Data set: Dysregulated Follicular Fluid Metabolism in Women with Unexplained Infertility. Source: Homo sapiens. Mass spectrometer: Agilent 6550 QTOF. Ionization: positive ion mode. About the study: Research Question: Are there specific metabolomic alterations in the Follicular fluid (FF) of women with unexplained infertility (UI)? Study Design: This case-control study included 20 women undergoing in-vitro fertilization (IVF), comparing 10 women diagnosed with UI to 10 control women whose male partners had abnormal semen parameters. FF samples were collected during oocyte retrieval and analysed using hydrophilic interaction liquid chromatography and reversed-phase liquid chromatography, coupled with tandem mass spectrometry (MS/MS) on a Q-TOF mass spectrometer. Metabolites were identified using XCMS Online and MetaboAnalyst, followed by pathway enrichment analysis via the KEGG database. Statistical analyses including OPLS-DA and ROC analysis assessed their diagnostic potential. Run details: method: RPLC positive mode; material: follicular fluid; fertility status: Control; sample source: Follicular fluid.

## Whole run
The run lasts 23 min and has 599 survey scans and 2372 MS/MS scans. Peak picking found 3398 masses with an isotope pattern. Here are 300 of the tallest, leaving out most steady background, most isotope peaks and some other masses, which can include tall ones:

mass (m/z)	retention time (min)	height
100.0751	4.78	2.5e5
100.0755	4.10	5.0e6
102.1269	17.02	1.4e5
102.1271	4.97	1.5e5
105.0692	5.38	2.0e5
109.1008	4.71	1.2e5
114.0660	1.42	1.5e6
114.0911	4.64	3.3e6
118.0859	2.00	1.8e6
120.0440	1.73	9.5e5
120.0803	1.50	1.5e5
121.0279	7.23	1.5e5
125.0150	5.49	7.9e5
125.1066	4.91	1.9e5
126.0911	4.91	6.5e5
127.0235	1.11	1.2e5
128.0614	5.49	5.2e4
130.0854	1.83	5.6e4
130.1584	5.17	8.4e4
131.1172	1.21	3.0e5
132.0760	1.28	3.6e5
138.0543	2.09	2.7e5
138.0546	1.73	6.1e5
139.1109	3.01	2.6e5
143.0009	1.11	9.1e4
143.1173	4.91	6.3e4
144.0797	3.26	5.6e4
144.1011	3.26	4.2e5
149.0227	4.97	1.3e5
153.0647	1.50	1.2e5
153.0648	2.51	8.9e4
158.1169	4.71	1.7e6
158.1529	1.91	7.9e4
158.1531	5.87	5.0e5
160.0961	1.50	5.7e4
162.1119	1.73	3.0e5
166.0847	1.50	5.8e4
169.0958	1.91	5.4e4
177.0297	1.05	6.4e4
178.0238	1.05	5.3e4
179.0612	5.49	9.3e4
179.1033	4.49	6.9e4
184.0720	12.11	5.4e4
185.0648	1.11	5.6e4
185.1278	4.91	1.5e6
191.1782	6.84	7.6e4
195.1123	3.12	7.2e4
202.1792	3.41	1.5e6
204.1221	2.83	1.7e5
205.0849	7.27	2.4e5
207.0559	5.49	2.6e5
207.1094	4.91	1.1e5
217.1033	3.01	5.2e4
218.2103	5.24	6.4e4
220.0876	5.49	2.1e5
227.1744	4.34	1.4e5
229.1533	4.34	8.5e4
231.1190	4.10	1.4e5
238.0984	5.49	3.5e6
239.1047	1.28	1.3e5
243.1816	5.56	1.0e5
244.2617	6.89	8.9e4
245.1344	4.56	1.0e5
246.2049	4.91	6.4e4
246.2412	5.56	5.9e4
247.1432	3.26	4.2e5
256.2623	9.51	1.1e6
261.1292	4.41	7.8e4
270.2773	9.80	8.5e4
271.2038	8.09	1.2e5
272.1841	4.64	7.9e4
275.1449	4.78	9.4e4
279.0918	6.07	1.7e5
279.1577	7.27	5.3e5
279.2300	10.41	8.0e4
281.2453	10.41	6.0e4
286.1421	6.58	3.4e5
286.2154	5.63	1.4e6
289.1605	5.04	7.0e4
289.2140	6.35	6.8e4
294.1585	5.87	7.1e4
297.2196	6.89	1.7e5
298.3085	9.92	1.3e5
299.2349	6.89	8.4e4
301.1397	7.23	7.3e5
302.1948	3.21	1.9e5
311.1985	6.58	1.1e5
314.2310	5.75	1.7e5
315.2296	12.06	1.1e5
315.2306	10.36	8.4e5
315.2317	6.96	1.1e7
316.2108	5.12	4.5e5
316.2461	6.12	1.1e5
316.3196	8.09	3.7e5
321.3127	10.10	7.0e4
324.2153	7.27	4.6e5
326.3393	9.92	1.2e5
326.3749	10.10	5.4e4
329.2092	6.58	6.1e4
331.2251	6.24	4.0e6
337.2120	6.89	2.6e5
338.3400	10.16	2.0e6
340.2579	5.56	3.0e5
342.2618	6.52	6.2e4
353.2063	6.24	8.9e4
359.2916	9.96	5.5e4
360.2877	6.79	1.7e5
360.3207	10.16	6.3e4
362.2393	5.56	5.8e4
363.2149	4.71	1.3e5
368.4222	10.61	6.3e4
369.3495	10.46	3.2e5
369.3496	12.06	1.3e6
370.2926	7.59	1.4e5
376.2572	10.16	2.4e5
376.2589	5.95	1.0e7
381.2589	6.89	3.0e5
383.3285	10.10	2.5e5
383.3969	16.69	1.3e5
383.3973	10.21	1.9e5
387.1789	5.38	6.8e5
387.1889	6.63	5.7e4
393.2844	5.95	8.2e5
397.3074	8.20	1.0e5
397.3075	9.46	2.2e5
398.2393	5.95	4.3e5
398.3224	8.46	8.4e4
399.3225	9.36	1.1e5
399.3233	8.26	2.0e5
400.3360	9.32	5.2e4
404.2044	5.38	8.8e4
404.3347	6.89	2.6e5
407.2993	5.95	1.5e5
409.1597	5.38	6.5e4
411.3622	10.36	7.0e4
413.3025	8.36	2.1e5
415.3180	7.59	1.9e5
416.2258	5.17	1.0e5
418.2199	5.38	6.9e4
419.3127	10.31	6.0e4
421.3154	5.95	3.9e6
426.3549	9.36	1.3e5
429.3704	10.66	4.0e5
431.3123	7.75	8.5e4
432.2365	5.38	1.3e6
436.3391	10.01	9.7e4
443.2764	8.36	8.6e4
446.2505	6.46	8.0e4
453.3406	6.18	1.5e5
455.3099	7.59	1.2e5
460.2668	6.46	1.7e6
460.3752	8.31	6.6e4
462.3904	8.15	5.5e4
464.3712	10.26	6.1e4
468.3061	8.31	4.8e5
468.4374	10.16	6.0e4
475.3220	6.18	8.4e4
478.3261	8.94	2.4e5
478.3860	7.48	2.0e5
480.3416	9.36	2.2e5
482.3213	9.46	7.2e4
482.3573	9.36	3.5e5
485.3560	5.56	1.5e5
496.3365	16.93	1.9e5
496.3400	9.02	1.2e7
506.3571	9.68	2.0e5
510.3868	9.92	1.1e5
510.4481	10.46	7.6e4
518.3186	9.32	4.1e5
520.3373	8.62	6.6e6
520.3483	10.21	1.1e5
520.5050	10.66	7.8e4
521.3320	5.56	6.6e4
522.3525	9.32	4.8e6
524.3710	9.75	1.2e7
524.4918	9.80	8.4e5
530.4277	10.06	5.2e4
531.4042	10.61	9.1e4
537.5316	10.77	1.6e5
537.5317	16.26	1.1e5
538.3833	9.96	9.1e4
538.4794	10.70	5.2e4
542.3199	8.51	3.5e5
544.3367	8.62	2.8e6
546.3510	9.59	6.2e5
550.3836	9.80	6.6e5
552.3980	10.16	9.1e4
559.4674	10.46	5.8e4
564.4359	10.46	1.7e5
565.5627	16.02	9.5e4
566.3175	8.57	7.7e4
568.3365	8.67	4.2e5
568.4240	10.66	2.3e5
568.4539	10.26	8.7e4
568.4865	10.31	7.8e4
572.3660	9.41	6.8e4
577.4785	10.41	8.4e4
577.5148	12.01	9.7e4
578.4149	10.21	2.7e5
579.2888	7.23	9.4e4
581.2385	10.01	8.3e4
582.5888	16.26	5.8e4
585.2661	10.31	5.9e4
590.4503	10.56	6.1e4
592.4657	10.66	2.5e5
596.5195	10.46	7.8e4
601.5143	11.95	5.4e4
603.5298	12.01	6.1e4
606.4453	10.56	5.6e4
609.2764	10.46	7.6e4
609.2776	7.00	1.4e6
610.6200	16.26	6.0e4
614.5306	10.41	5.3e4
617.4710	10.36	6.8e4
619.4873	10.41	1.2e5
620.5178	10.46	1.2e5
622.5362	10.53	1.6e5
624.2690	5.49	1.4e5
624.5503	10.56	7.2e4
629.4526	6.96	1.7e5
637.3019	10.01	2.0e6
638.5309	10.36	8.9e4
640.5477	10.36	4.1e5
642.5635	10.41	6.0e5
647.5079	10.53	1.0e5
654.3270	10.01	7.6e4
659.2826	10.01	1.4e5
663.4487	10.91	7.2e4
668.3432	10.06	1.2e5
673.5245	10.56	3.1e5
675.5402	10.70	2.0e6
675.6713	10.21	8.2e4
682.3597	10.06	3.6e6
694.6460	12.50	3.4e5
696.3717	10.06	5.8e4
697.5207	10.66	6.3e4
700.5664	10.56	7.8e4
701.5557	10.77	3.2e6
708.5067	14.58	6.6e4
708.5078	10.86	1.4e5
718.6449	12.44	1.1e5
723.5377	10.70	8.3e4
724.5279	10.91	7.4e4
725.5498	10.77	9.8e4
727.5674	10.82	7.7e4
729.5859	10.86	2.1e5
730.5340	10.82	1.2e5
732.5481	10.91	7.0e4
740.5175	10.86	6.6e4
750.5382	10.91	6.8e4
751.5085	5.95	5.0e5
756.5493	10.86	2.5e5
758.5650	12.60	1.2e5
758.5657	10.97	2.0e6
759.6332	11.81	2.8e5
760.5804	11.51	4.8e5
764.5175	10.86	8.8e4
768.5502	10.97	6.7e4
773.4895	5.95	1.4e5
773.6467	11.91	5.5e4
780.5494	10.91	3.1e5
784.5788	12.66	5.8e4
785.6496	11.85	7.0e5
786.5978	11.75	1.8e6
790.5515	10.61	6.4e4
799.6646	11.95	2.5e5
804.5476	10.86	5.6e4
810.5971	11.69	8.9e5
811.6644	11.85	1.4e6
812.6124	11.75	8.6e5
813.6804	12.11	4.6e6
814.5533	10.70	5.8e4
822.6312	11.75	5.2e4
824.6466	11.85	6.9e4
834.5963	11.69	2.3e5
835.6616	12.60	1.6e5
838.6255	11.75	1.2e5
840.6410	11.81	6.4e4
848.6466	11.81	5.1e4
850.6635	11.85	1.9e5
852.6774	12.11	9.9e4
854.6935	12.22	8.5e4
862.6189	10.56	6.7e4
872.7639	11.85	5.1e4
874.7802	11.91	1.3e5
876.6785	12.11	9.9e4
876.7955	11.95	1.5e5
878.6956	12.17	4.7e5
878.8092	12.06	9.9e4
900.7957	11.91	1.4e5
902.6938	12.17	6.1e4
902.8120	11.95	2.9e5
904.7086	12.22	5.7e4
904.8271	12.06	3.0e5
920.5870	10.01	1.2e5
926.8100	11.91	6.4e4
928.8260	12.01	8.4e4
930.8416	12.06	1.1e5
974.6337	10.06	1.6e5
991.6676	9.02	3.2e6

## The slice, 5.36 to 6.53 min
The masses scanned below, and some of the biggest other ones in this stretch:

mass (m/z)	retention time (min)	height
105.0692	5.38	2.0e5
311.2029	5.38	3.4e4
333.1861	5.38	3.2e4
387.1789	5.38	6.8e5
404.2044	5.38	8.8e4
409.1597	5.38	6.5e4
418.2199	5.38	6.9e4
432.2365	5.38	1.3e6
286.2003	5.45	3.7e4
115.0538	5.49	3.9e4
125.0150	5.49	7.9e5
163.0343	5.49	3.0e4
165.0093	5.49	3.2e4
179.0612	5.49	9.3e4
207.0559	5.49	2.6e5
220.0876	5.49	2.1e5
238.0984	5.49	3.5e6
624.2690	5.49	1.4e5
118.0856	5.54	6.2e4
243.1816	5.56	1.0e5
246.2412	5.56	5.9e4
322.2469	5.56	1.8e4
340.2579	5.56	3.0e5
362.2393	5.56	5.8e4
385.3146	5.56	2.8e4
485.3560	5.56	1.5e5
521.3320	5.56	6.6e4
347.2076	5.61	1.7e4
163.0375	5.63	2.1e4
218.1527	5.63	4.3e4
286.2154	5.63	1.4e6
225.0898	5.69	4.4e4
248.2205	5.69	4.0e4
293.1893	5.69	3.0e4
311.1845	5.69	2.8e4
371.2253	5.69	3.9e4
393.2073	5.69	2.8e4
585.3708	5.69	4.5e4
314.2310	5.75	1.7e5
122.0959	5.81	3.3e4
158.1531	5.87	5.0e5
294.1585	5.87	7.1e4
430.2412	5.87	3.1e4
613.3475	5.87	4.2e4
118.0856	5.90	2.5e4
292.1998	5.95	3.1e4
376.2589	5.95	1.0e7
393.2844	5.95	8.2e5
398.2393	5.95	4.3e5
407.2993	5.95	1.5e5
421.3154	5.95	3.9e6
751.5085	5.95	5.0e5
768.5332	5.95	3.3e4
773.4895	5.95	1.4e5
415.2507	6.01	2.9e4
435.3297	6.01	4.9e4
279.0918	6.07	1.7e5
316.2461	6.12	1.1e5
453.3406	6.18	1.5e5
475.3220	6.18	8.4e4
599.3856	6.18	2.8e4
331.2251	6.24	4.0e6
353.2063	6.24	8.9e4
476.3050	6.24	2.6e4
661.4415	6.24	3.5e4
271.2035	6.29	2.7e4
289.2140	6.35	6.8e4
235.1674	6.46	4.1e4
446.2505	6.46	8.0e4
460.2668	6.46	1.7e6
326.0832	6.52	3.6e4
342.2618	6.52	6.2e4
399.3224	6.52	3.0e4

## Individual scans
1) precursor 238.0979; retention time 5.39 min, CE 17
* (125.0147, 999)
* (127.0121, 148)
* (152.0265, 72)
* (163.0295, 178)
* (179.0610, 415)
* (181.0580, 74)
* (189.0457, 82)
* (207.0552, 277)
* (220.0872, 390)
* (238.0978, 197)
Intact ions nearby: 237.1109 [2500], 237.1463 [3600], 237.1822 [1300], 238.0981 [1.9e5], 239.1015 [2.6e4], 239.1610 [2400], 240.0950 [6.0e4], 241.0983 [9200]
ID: Best structure, with high confidence: Ketamine, CNC1(c2ccccc2Cl)CCCCC1=O (C13H16ClNO, [M+H]+). Class: Benzene and substituted derivatives.
Annotated peaks:
  m/z 238.0978 C13H17ClNO+ (precursor)
  m/z 220.0872 C13H15ClN+
  m/z 207.0552 C12H12ClO+
  m/z 189.0457 C12H10Cl+
  m/z 179.0610 C11H12Cl+
  m/z 163.0295 C10H8Cl+
  m/z 125.0147 C7H6Cl+ chlorobenzyl
Chance of each structure for C13H16ClNO [M+H]+:
  0.94 Ketamine, CNC1(c2ccccc2Cl)CCCCC1=O
  0.06 other

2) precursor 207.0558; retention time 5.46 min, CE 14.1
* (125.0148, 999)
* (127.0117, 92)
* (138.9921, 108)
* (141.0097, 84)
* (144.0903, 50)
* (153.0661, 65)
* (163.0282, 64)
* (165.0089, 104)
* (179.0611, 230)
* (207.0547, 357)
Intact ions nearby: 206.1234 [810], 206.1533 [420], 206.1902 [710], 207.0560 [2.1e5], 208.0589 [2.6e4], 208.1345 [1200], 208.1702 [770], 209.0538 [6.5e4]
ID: Elutes with scan 1, whose fragments include this mass, so it may be a piece formed before the scan. Going by this scan only: Ion formula C12H12ClO+; adduct and structure open. May be an in-source fragment.
Annotated peaks:
  m/z 207.0547 C12H12ClO+ (precursor)
  m/z 179.0611 C11H12Cl+
  m/z 165.0089 C9H6ClO+
  m/z 141.0097 C7H6ClO+
  m/z 125.0148 C7H6Cl+

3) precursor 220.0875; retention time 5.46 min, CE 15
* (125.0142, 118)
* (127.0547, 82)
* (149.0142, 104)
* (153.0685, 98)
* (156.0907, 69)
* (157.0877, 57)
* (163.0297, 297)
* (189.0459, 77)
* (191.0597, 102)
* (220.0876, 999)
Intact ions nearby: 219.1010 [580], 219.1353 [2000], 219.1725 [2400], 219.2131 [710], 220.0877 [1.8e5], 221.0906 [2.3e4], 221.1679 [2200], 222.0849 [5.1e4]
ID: Comes out with scan 1, whose fragments include this mass, so it may be a piece broken off in the ion source. Without that clue: [M+H-H2O]+ of C13H16ClNO, probably Ketamine, CNC1(c2ccccc2Cl)CCCCC1=O.
Annotated peaks:
  m/z 220.0876 C13H15ClN+ (precursor)
  m/z 189.0459 C12H10Cl+
  m/z 163.0297 C10H8Cl+
  m/z 157.0877 C11H11N+•
  m/z 149.0142 C9H6Cl+
  m/z 125.0142 C7H6Cl+ chlorobenzyl
Chance of each structure for C13H16ClNO [M+H-H2O]+:
  0.82 Ketamine, CNC1(c2ccccc2Cl)CCCCC1=O
  0.07 1-(2-chlorophenyl)-2-methyliminocyclohexan-1-ol, CN=C1CCCCC1(O)c1ccccc1Cl
  0.04 2-(4-chlorophenyl)-2-(methylamino)cyclohexan-1-one, CNC1(c2ccc(Cl)cc2)CCCCC1=O
  0.07 other

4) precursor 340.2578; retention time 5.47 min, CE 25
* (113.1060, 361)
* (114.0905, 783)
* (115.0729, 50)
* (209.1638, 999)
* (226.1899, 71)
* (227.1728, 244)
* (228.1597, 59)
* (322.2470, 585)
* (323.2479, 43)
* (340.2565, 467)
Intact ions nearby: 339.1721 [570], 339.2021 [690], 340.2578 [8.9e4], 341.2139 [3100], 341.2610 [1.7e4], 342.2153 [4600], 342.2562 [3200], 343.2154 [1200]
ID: Likely formula C18H33N3O3 ([M+H]+, ion C18H34N3O3+). Class: Lactams.
Annotated peaks:
  m/z 340.2565 C18H34N3O3+ (precursor)
  m/z 322.2470 C18H32N3O2+
  m/z 227.1728 C12H23N2O2+
  m/z 226.1899 C12H24N3O+
  m/z 209.1638 C12H21N2O+
  m/z 114.0905 C6H12NO+
  m/z 113.1060 C6H13N2+
Chance of each structure for C18H33N3O3 [M+H]+:
  0.57 O=C1CCCCCNC(=O)CCCCCNC(=O)CCCCCN1
  0.43 other

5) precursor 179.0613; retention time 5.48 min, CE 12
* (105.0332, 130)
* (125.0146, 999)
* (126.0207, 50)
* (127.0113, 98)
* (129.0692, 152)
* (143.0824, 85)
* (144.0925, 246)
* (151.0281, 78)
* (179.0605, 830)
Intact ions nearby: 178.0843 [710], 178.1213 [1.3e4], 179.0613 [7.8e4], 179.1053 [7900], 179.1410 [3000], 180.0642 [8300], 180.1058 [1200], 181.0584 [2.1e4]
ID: Comes out with scan 1, which has this ion among its fragments, so it may be a piece broken off in the ion source. From this scan alone: Ion formula C11H12Cl+; adduct and structure open. Class: Benzene and substituted derivatives.
Annotated peaks:
  m/z 179.0605 C11H12Cl+ (precursor)
  m/z 144.0925 C11H12+•
  m/z 129.0692 C10H9+
  m/z 125.0146 C7H6Cl+

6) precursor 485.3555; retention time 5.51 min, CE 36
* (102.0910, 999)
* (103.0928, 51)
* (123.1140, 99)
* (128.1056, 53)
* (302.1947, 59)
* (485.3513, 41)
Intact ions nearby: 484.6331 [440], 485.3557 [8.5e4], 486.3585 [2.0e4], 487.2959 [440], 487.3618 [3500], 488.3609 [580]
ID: Likely formula C26H48N2O6 ([M+H]+, ion C26H49N2O6+). Class: Piperidines.
Annotated peaks:
  m/z 485.3513 C26H49N2O6+ (precursor)
  m/z 302.1947 C15H28NO5+
  m/z 128.1056 C7H14NO+
  m/z 102.0910 C5H12NO+
Chance of each structure for C26H48N2O6 [M+H]+:
  0.60 CC1(C)CC(OC(=O)CCC(=O)OC2CC(C)(C)N(CCO)C(C)(C)C2)CC(C)(C)N1CCO
  0.04 CCON1C(C)(C)CC(OC(=O)CCC(=O)OC2CC(C)(C)N(OCC)C(C)(C)C2)CC1(C)C
  0.36 other

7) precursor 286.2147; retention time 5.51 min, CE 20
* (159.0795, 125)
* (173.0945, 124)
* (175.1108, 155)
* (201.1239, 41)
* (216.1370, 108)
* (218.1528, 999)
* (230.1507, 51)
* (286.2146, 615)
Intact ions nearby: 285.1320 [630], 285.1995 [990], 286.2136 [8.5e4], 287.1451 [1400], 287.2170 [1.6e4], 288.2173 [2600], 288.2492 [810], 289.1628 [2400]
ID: [M+H]+ of C19H27NO; probably Pentazocine, CC(C)=CCN1CCC2(C)c3cc(O)ccc3CC1C2C or a near isomer. Class: Morphinans.
Annotated peaks:
  m/z 286.2146 C19H28NO+ (precursor)
  m/z 218.1528 C14H20NO+
  m/z 216.1370 C14H18NO+
  m/z 175.1108 C12H15O+
  m/z 173.0945 C12H13O+
  m/z 159.0795 C11H11O+
Chance of each structure for C19H27NO [M+H]+:
  0.49 Pentazocine, CC(C)=CCN1CCC2(C)c3cc(O)ccc3CC1C2C
  0.11 CC(C)=CCN1CCC2(C)c3cc(O)ccc3CCC2C1
  0.06 C=CC(C)(C)N1CCC2(C)CC(Cc3ccc(O)cc32)C1
  0.05 CC(C)=CCN1CCC2(C)Cc3cc(O)ccc3C1C2C
  0.03 CC(C)=CCN1CCC2(C)CC(Cc3ccc(O)cc32)C1
  0.26 other

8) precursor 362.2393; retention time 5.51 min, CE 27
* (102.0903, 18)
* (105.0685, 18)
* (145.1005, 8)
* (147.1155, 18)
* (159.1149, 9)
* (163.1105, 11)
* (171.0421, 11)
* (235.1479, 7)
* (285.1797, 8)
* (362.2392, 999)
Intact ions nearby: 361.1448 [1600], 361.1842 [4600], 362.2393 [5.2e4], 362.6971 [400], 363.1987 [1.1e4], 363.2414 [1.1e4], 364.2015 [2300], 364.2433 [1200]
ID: Elutes with scan 4, and together they fit one molecule, C18H33N3O3, as [M+H]+ there and [M+Na]+ here. [M+Na]+ of C18H33N3O3, probably O=C1CCCCCNC(=O)CCCCCNC(=O)CCCCCN1. Class: Lactams. Another ion of the same compound would help confirm this.
Annotated peaks:
  m/z 362.2392 C18H33N3NaO3+ (precursor)
  m/z 285.1797 C17H26NaO2+
  m/z 171.0421 C11H7O2+
  m/z 163.1105 C11H15O+
  m/z 159.1149 C12H15+
  m/z 147.1155 C11H15+
  m/z 145.1005 C11H13+
  m/z 105.0685 C8H9+
  m/z 102.0903 C5H12NO+

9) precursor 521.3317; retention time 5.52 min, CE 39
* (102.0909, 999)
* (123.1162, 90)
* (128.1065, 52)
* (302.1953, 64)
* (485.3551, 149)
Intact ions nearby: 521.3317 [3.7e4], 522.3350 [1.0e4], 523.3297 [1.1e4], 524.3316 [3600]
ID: Mass differences fit HCl to 485.3551. By mass alone: 128.1065 C7H14NO+, 123.1162 C9H15+, 102.0909 C5H12NO+. Formula candidates: C26H50ClN2O6+, score 0.26.

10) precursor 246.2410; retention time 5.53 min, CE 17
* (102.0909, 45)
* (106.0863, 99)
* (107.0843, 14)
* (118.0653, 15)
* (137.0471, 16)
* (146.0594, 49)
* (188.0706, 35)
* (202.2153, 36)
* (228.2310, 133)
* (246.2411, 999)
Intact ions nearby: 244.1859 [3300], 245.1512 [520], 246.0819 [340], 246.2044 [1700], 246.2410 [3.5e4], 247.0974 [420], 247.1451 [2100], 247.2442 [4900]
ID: Ion formula C14H32NO2+; adduct and structure open.
Annotated peaks:
  m/z 246.2411 C14H32NO2+ (precursor)
  m/z 228.2310 C14H30NO+
  m/z 202.2153 C12H28NO+
  m/z 107.0843 C8H11+
  m/z 106.0863 C4H12NO2+
  m/z 102.0909 C5H12NO+
Chance of each structure for C14H28O2 [M+NH4]+:
  0.25 Myristic acid, CCCCCCCCCCCCCC(=O)O
  0.75 other

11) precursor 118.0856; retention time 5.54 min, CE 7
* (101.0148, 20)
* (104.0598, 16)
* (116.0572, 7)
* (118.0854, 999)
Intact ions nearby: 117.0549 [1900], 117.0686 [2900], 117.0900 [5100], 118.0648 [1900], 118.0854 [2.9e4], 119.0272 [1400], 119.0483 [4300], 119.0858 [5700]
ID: Ion formula C5H12NO2+; adduct and structure open.

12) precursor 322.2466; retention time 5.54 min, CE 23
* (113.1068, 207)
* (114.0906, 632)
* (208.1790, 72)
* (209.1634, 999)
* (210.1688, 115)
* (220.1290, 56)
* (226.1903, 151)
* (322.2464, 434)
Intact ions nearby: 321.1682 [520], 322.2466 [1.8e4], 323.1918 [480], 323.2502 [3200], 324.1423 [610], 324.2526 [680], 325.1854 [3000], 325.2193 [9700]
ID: Comes out with scan 4, and the two masses fit one molecule, C18H33N3O3, as [M+H]+ there and [M+H-H2O]+ here. The ion is then C18H32N3O2+.
Annotated peaks:
  m/z 322.2464 C18H32N3O2+ (precursor)
  m/z 226.1903 C12H24N3O+
  m/z 209.1634 C12H21N2O+
  m/z 208.1790 C12H22N3+
  m/z 114.0906 C6H12NO+
  m/z 113.1068 C6H13N2+

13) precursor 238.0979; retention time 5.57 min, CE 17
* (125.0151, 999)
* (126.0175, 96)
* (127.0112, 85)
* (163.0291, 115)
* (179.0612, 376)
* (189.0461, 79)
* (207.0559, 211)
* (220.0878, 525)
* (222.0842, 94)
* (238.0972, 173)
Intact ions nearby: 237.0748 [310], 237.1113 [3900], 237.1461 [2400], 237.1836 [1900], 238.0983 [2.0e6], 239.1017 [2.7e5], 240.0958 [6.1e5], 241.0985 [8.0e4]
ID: Best structure, with high confidence: Ketamine, CNC1(c2ccccc2Cl)CCCCC1=O (C13H16ClNO, [M+H]+).
Annotated peaks:
  m/z 238.0972 C13H17ClNO+ (precursor)
  m/z 220.0878 C13H15ClN+
  m/z 207.0559 C12H12ClO+
  m/z 189.0461 C12H10Cl+
  m/z 179.0612 C11H12Cl+
  m/z 163.0291 C10H8Cl+
  m/z 125.0151 C7H6Cl+ chlorobenzyl
Chance of each structure for C13H16ClNO [M+H]+:
  0.93 Ketamine, CNC1(c2ccccc2Cl)CCCCC1=O
  0.07 other

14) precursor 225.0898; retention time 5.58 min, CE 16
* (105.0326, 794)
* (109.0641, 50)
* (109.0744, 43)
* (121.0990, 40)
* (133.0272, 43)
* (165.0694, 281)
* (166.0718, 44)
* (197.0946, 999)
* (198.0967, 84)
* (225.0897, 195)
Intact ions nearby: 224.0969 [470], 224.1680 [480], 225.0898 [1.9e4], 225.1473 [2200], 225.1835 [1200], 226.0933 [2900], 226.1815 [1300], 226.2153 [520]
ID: Tentatively methyl 2-hydroxy-2,2-diphenylacetate, COC(=O)C(O)(c1ccccc1)c1ccccc1 (C15H14O3, [M+H-H2O]+).
Annotated peaks:
  m/z 225.0897 C15H13O2+ (precursor)
  m/z 197.0946 C14H13O+
  m/z 165.0694 C13H9+
  m/z 133.0272 C8H5O2+
  m/z 109.0641 C7H9O+
  m/z 105.0326 C7H5O+
Chance of each structure for C15H14O3 [M+H-H2O]+:
  0.64 methyl 2-hydroxy-2,2-diphenylacetate, COC(=O)C(O)(c1ccccc1)c1ccccc1
  0.36 other

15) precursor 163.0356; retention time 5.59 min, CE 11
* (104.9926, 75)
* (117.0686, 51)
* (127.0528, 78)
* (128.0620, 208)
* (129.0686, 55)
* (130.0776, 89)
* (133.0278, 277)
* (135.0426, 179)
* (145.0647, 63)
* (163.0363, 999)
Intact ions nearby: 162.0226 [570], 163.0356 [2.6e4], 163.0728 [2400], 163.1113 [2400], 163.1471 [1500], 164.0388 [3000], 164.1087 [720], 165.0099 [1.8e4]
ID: No annotation.

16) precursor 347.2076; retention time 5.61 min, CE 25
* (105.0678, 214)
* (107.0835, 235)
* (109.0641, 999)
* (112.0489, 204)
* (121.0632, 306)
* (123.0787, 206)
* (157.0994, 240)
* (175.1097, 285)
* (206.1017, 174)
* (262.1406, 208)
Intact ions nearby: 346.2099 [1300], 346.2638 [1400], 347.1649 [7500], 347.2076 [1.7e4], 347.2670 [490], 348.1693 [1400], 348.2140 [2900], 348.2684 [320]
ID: By mass alone: 157.0994 C12H13+, 112.0489 C4H6N3O+.

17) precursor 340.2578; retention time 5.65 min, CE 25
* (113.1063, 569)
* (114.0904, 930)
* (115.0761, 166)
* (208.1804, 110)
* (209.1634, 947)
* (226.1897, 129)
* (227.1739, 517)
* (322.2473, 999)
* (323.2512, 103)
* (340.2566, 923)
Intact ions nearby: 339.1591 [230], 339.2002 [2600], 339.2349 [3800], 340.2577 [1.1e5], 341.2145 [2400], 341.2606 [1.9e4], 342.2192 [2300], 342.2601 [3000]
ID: Appears at about the same time as scan 8, and the two masses fit one molecule, C18H33N3O3, as [M+Na]+ there and [M+H]+ here. The ion is then C18H34N3O3+.
Annotated peaks:
  m/z 340.2566 C18H34N3O3+ (precursor)
  m/z 322.2473 C18H32N3O2+
  m/z 227.1739 C12H23N2O2+
  m/z 226.1897 C12H24N3O+
  m/z 209.1634 C12H21N2O+
  m/z 114.0904 C6H12NO+
  m/z 113.1063 C6H13N2+
Chance of each structure for C18H33N3O3 [M+H]+:
  0.56 O=C1CCCCCNC(=O)CCCCCNC(=O)CCCCCN1
  0.44 other

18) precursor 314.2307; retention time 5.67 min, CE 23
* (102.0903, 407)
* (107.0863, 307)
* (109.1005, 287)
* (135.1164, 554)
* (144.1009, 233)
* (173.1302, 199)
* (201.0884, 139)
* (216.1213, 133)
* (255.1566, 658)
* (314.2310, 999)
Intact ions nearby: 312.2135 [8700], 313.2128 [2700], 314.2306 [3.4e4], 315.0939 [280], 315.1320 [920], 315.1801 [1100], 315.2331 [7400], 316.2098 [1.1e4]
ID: Ion formula probably C17H32NO4+.
Annotated peaks:
  m/z 314.2310 C17H32NO4+ (precursor)
  m/z 255.1566 C14H23O4+
  m/z 216.1213 C10H18NO4+
  m/z 144.1009 C7H14NO2+
  m/z 135.1164 C10H15+
  m/z 109.1005 C8H13+
  m/z 102.0903 C5H12NO+

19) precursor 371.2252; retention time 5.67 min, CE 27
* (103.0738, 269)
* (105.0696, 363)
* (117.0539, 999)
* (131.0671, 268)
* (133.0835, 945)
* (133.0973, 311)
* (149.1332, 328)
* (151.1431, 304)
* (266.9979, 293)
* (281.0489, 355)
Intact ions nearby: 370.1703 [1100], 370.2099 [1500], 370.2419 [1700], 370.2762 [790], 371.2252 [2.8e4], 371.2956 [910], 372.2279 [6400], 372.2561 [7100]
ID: Ion formula probably C16H35O9+. Some main peaks are unassigned, so the spectrum may be mixed.

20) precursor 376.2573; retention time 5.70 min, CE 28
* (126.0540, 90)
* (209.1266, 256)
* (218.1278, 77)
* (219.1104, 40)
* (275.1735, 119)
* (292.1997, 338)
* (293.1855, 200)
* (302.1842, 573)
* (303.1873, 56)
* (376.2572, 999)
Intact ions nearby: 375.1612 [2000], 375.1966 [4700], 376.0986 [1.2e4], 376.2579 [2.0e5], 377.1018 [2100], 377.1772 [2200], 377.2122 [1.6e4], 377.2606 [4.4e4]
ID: Ion formula C21H34N3O3+; adduct and structure open. Class: Benzene and substituted derivatives.
Annotated peaks:
  m/z 376.2572 C21H34N3O3+ (precursor)
  m/z 302.1842 C17H24N3O2+
  m/z 293.1855 C16H25N2O3+
  m/z 292.1997 C16H26N3O2+
  m/z 275.1735 C16H23N2O2+
  m/z 219.1104 C12H15N2O2+
  m/z 218.1278 C12H16N3O+
  m/z 209.1266 C11H17N2O2+
  m/z 126.0540 C6H8NO2+

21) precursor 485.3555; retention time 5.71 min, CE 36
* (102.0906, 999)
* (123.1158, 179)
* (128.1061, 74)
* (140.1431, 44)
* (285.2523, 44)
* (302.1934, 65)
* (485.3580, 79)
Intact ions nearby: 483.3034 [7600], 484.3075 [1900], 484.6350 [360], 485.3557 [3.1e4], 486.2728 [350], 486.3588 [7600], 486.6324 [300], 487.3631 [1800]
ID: Likely formula C26H48N2O6 ([M+H]+, ion C26H49N2O6+).
Annotated peaks:
  m/z 485.3580 C26H49N2O6+ (precursor)
  m/z 302.1934 C15H28NO5+
  m/z 285.2523 C16H33N2O2+
  m/z 140.1431 C9H18N+
  m/z 128.1061 C7H14NO+
  m/z 123.1158 C9H15+
  m/z 102.0906 C5H12NO+
Chance of each structure for C26H48N2O6 [M+H]+:
  0.58 CC1(C)CC(OC(=O)CCC(=O)OC2CC(C)(C)N(CCO)C(C)(C)C2)CC(C)(C)N1CCO
  0.04 CCON1C(C)(C)CC(OC(=O)CCC(=O)OC2CC(C)(C)N(OCC)C(C)(C)C2)CC1(C)C
  0.38 other

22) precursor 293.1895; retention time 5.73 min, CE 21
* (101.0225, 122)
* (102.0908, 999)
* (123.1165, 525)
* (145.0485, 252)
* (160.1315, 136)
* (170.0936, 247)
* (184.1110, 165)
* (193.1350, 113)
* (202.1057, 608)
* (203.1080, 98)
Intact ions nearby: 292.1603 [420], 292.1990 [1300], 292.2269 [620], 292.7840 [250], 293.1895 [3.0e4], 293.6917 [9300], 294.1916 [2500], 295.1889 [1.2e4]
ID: By mass alone: 123.1165 C9H15+, 102.0908 C5H12NO+.

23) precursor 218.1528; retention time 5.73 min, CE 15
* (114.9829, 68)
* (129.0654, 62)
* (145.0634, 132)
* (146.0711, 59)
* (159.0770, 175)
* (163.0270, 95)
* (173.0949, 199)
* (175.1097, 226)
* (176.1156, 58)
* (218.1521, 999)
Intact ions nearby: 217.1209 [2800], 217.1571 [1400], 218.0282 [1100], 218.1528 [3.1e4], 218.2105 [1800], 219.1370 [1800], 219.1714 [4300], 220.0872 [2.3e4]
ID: This mass peaks at the same time as that of scan 7, which has this ion among its fragments, so it may be a piece formed before the scan. From this scan alone: Ion formula C14H20NO+; adduct and structure open.

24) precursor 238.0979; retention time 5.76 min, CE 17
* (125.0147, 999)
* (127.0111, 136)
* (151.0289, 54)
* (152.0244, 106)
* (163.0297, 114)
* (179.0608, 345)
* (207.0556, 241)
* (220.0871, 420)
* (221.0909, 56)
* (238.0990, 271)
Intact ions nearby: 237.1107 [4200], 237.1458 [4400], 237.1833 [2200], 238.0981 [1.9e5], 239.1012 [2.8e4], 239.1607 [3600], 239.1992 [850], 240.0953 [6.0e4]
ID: Best structure, with high confidence: Ketamine, CNC1(c2ccccc2Cl)CCCCC1=O (C13H16ClNO, [M+H]+). Class: Benzene and substituted derivatives.
Annotated peaks:
  m/z 238.0990 C13H17ClNO+ (precursor)
  m/z 220.0871 C13H15ClN+
  m/z 207.0556 C12H12ClO+
  m/z 179.0608 C11H12Cl+
  m/z 163.0297 C10H8Cl+
  m/z 152.0244 C8H7ClN+
  m/z 151.0289 C9H8Cl+
  m/z 125.0147 C7H6Cl+ chlorobenzyl
Chance of each structure for C13H16ClNO [M+H]+:
  0.93 Ketamine, CNC1(c2ccccc2Cl)CCCCC1=O
  0.07 other

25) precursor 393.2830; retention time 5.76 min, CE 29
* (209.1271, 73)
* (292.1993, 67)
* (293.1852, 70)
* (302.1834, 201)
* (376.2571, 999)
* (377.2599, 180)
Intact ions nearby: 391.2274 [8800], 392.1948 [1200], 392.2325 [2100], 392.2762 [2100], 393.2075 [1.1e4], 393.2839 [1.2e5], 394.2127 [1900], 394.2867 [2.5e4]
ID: Appears at about the same time as scan 20, and the two masses fit one molecule, C21H33N3O3, as [M+H]+ there and [M+NH4]+ here. So this ion is probably C21H37N4O3+.
Annotated peaks:
  m/z 376.2571 C21H34N3O3+
  m/z 293.1852 C16H25N2O3+
  m/z 292.1993 C16H26N3O2+
  m/z 209.1271 C11H17N2O2+
Chance of each structure for C21H33N3O3 [M+NH4]+:
  0.55 CC(C)(C)C(=O)Nc1cc(NC(=O)C(C)(C)C)cc(NC(=O)C(C)(C)C)c1
  0.05 N-[3,5-bis(2-methylbutanoylamino)phenyl]-2-methylbutanamide, CCC(C)C(=O)Nc1cc(NC(=O)C(C)CC)cc(NC(=O)C(C)CC)c1
  0.40 other

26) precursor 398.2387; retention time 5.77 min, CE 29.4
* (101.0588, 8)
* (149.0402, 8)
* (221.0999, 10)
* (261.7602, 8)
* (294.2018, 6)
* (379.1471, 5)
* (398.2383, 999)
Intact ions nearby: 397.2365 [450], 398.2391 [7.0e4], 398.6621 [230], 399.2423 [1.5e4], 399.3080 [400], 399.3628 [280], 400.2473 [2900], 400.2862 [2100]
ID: Appears at about the same time as scan 25, and together they fit one molecule, C21H33N3O3, as [M+NH4]+ there and [M+Na]+ here. Tentatively CC(C)(C)C(=O)Nc1cc(NC(=O)C(C)(C)C)cc(NC(=O)C(C)(C)C)c1 (C21H33N3O3, [M+Na]+). Class: Benzene and substituted derivatives. Another ion of the same compound would help confirm this.
Annotated peaks:
  m/z 398.2383 C21H33N3NaO3+ (precursor)
  m/z 294.2018 C15H29NNaO3+
  m/z 101.0588 C5H9O2+

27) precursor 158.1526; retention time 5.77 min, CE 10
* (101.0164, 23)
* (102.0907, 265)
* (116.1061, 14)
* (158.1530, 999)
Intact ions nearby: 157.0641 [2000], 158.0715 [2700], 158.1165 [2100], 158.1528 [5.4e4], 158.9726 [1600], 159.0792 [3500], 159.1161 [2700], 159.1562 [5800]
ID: Likely formula C9H19NO ([M+H]+, ion C9H20NO+). A better scan would help confirm this.
Annotated peaks:
  m/z 158.1530 C9H20NO+ (precursor)
  m/z 116.1061 C6H14NO+
  m/z 102.0907 C5H12NO+

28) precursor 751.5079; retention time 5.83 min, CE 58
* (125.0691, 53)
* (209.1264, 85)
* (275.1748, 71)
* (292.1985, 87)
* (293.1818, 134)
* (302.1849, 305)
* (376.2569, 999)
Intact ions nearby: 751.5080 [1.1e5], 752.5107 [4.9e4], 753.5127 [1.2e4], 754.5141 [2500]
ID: Appears at about the same time as scan 26, and together they fit one molecule, C21H33N3O3, as [M+Na]+ there and [2M+H]+ here. So this ion is probably C42H67N6O6+.
Annotated peaks:
  m/z 376.2569 C21H34N3O3+
  m/z 302.1849 C17H24N3O2+
  m/z 275.1748 C16H23N2O2+
  m/z 209.1264 C11H17N2O2+

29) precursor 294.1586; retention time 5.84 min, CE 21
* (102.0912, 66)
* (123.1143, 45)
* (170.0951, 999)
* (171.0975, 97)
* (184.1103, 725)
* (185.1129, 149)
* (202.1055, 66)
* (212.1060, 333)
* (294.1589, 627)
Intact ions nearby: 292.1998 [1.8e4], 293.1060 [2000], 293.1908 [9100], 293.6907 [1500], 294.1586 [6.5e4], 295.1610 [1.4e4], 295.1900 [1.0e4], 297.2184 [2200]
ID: [M+H]+, C18H19N3O, Cc1nccn1CC1CCc2c(c3ccccc3n2C)C1=O, ondansetron [level 2]. Compound class: Indoles and derivatives.
Annotated peaks:
  m/z 294.1589 C18H20N3O+ (precursor)
  m/z 212.1060 C14H14NO+ from *CC1CCc2c(c3ccccc3n2C)C1=O
  m/z 184.1103 C13H14N+
  m/z 170.0951 C12H12N+

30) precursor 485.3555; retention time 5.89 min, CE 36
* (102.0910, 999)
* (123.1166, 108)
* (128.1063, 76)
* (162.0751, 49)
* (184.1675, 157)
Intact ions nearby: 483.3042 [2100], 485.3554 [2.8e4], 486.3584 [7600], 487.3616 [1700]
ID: Likely formula C26H48N2O6 ([M+H]+, ion C26H49N2O6+).
Annotated peaks:
  m/z 184.1675 C11H22NO+
  m/z 162.0751 C6H12NO4+
  m/z 128.1063 C7H14NO+
  m/z 123.1166 C9H15+
  m/z 102.0910 C5H12NO+
Chance of each structure for C26H48N2O6 [M+H]+:
  0.57 CC1(C)CC(OC(=O)CCC(=O)OC2CC(C)(C)N(CCO)C(C)(C)C2)CC(C)(C)N1CCO
  0.04 CCON1C(C)(C)CC(OC(=O)CCC(=O)OC2CC(C)(C)N(OCC)C(C)(C)C2)CC1(C)C
  0.39 other

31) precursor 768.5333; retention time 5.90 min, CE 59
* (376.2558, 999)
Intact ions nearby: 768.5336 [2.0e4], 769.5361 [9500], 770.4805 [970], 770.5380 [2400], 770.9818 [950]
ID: Appears at about the same time as scan 25, and the two masses fit one molecule, C21H33N3O3, as [M+NH4]+ there and [2M+NH4]+ here. Tentatively CC(C)(C)C(=O)Nc1cc(NC(=O)C(C)(C)C)cc(NC(=O)C(C)(C)C)c1 (C21H33N3O3, [2M+NH4]+). Class: Benzene and substituted derivatives. Another ion of the same compound would help confirm this.
Annotated peaks:
  m/z 376.2558 C21H34N3O3+

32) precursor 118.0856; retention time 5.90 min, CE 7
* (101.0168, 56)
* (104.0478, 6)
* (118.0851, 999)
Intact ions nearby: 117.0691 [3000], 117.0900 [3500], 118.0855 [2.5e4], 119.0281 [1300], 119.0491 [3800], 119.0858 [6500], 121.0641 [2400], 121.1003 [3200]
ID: Ion formula probably C5H12NO2+. A better scan would help confirm this.

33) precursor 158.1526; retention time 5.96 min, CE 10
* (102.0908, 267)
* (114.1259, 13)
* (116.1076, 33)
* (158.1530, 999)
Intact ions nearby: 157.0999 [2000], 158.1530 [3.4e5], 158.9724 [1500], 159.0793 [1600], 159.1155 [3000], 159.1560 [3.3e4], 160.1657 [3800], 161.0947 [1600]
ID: Likely formula C9H19NO ([M+H]+, ion C9H20NO+).
Annotated peaks:
  m/z 158.1530 C9H20NO+ (precursor)
  m/z 102.0908 C5H12NO+

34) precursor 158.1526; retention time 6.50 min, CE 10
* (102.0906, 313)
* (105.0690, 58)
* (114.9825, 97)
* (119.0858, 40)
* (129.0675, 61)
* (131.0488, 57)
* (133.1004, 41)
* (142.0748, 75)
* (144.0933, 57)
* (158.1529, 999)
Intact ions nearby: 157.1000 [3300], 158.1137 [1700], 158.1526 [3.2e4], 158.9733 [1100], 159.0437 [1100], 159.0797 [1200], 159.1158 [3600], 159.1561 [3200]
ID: Ion formula C9H20NO+; adduct and structure open. A better scan would help confirm this.

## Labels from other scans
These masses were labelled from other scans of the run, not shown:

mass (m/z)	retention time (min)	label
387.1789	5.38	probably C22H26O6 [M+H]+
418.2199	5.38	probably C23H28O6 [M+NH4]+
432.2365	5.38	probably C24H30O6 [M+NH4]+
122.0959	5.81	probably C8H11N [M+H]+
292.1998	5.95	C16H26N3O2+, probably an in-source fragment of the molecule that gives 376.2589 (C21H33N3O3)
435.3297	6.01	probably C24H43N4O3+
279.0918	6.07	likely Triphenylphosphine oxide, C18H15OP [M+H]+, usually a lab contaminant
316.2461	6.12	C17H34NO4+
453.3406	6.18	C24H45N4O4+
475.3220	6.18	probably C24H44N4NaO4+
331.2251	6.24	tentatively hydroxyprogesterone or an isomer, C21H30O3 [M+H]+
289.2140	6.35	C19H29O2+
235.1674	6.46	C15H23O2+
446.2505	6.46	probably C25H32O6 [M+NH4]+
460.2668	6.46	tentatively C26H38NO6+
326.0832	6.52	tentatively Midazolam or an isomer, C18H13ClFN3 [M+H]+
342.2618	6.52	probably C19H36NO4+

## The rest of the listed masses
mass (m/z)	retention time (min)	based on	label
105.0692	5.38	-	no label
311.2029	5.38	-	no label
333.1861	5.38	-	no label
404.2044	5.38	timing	probably [M+NH4]+ of the molecule that gives 387.1789 (C22H26O6)
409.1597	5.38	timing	probably [M+Na]+ of the molecule that gives 387.1789 (C22H26O6)
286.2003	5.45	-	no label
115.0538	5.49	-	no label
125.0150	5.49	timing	probably an in-source fragment of the molecule that gives 238.0984 (Ketamine)
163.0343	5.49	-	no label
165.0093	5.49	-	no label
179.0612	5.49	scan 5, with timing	C11H12Cl+, probably an in-source fragment of the molecule that gives 238.0984 (Ketamine)
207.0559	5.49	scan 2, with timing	C12H12ClO+, probably an in-source fragment of the molecule that gives 238.0984 (Ketamine)
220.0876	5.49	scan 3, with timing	likely Ketamine, C13H16ClNO [M+H-H2O]+, though it may just be an in-source fragment of the molecule that gives 238.0984 (Ketamine)
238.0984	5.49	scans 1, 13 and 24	Ketamine, C13H16ClNO [M+H]+
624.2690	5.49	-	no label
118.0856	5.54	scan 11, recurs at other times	probably C5H12NO2+ (perhaps background, or a peak's tail)
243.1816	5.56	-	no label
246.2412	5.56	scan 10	C14H32NO2+
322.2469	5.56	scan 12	tentatively C18H32N3O2+
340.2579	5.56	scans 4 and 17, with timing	probably [M+H]+ of the molecule that gives 362.2393 (likely O=C1CCCCCNC(=O)CCCCCNC(=O)CCCCCN1), usually a lab contaminant
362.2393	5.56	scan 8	likely O=C1CCCCCNC(=O)CCCCCNC(=O)CCCCCN1, C18H33N3O3 [M+Na]+, usually a lab contaminant
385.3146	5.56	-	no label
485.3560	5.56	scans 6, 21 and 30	probably C26H48N2O6 [M+H]+
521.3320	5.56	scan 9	no label
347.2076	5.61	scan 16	no label
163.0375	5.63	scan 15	no label
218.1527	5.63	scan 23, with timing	C14H20NO+, probably an in-source fragment of the molecule that gives 286.2154 (likely Pentazocine or an isomer)
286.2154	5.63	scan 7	likely Pentazocine or an isomer, C19H27NO [M+H]+
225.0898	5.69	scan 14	tentatively methyl 2-hydroxy-2,2-diphenylacetate, C15H14O3 [M+H-H2O]+
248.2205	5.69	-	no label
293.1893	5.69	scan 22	no label
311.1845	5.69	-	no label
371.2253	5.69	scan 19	tentatively C16H35O9+ (the spectrum may be mixed), in a PEG-type series, so probably a contaminant
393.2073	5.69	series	probably a PEG-type polymer or detergent, in a series 44.026 Da apart in neutral mass
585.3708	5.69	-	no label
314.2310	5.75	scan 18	tentatively C17H32NO4+
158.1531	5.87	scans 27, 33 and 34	probably C9H19NO [M+H]+
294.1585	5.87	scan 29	putatively ondansetron, C18H19N3O [M+H]+
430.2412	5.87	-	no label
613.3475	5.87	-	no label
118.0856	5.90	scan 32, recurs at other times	tentatively C5H12NO2+ (perhaps background, or a peak's tail)
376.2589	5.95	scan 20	C21H34N3O3+, which with 292.1998 fits [M+H]+ of C21H33N3O3
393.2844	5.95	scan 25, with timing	probably [M+NH4]+ of the molecule that gives 398.2393 (C21H33N3O3), usually a lab contaminant
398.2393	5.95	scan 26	tentatively CC(C)(C)C(=O)Nc1cc(NC(=O)C(C)(C)C)cc(NC(=O)C(C)(C)C)c1, C21H33N3O3 [M+Na]+, usually a lab contaminant
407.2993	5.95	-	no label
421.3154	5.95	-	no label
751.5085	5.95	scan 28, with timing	probably [2M+H]+ of the molecule that gives 398.2393 (C21H33N3O3), usually a lab contaminant
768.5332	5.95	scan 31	tentatively CC(C)(C)C(=O)Nc1cc(NC(=O)C(C)(C)C)cc(NC(=O)C(C)(C)C)c1, C21H33N3O3 [2M+NH4]+, usually a lab contaminant
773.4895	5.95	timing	probably [2M+Na]+ of the molecule that gives 398.2393 (C21H33N3O3), usually a lab contaminant
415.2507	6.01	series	probably a PEG-type polymer or detergent, in a series 44.026 Da apart in neutral mass
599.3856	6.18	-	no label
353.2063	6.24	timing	probably [M+Na]+ of the molecule that gives 331.2251 (tentatively hydroxyprogesterone or an isomer)
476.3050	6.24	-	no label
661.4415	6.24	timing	probably [2M+H]+ of the molecule that gives 331.2251 (tentatively hydroxyprogesterone or an isomer)
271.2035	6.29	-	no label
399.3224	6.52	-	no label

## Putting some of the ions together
- At 5.38 min, 3 masses probably come from one molecule, C22H26O6: 387.1789 [M+H]+, 409.1597 [M+Na]+ and 404.2044 [M+NH4]+.
- At 5.49 min, 4 masses probably come from one molecule, Ketamine (C13H16ClNO): 238.0984 [M+H]+, 125.0150 fragment, 179.0612 fragment and 207.0559 fragment.
- At 5.56 min, 2 masses probably come from one molecule, likely O=C1CCCCCNC(=O)CCCCCNC(=O)CCCCCN1 (C18H33N3O3), usually a lab contaminant: 362.2393 [M+Na]+ and 340.2579 [M+H]+.
- At 5.63 min, 2 masses probably come from one molecule, likely Pentazocine or an isomer (C19H27NO): 286.2154 [M+H]+ and 218.1527 fragment.
- At 5.95 min, 4 masses probably come from one molecule, tentatively CC(C)(C)C(=O)Nc1cc(NC(=O)C(C)(C)C)cc(NC(=O)C(C)(C)C)c1 (C21H33N3O3), usually a lab contaminant: 398.2393 [M+Na]+, 393.2844 [M+NH4]+, 751.5085 [2M+H]+ and 773.4895 [2M+Na]+.
- At 5.95 min, 2 masses probably come from one molecule, C21H33N3O3: 376.2589 [M+H]+ and 292.1998 fragment.
- At 6.24 min, 3 masses probably come from one molecule, tentatively hydroxyprogesterone or an isomer (C21H30O3): 331.2251 [M+H]+, 353.2063 [M+Na]+ and 661.4415 [2M+H]+.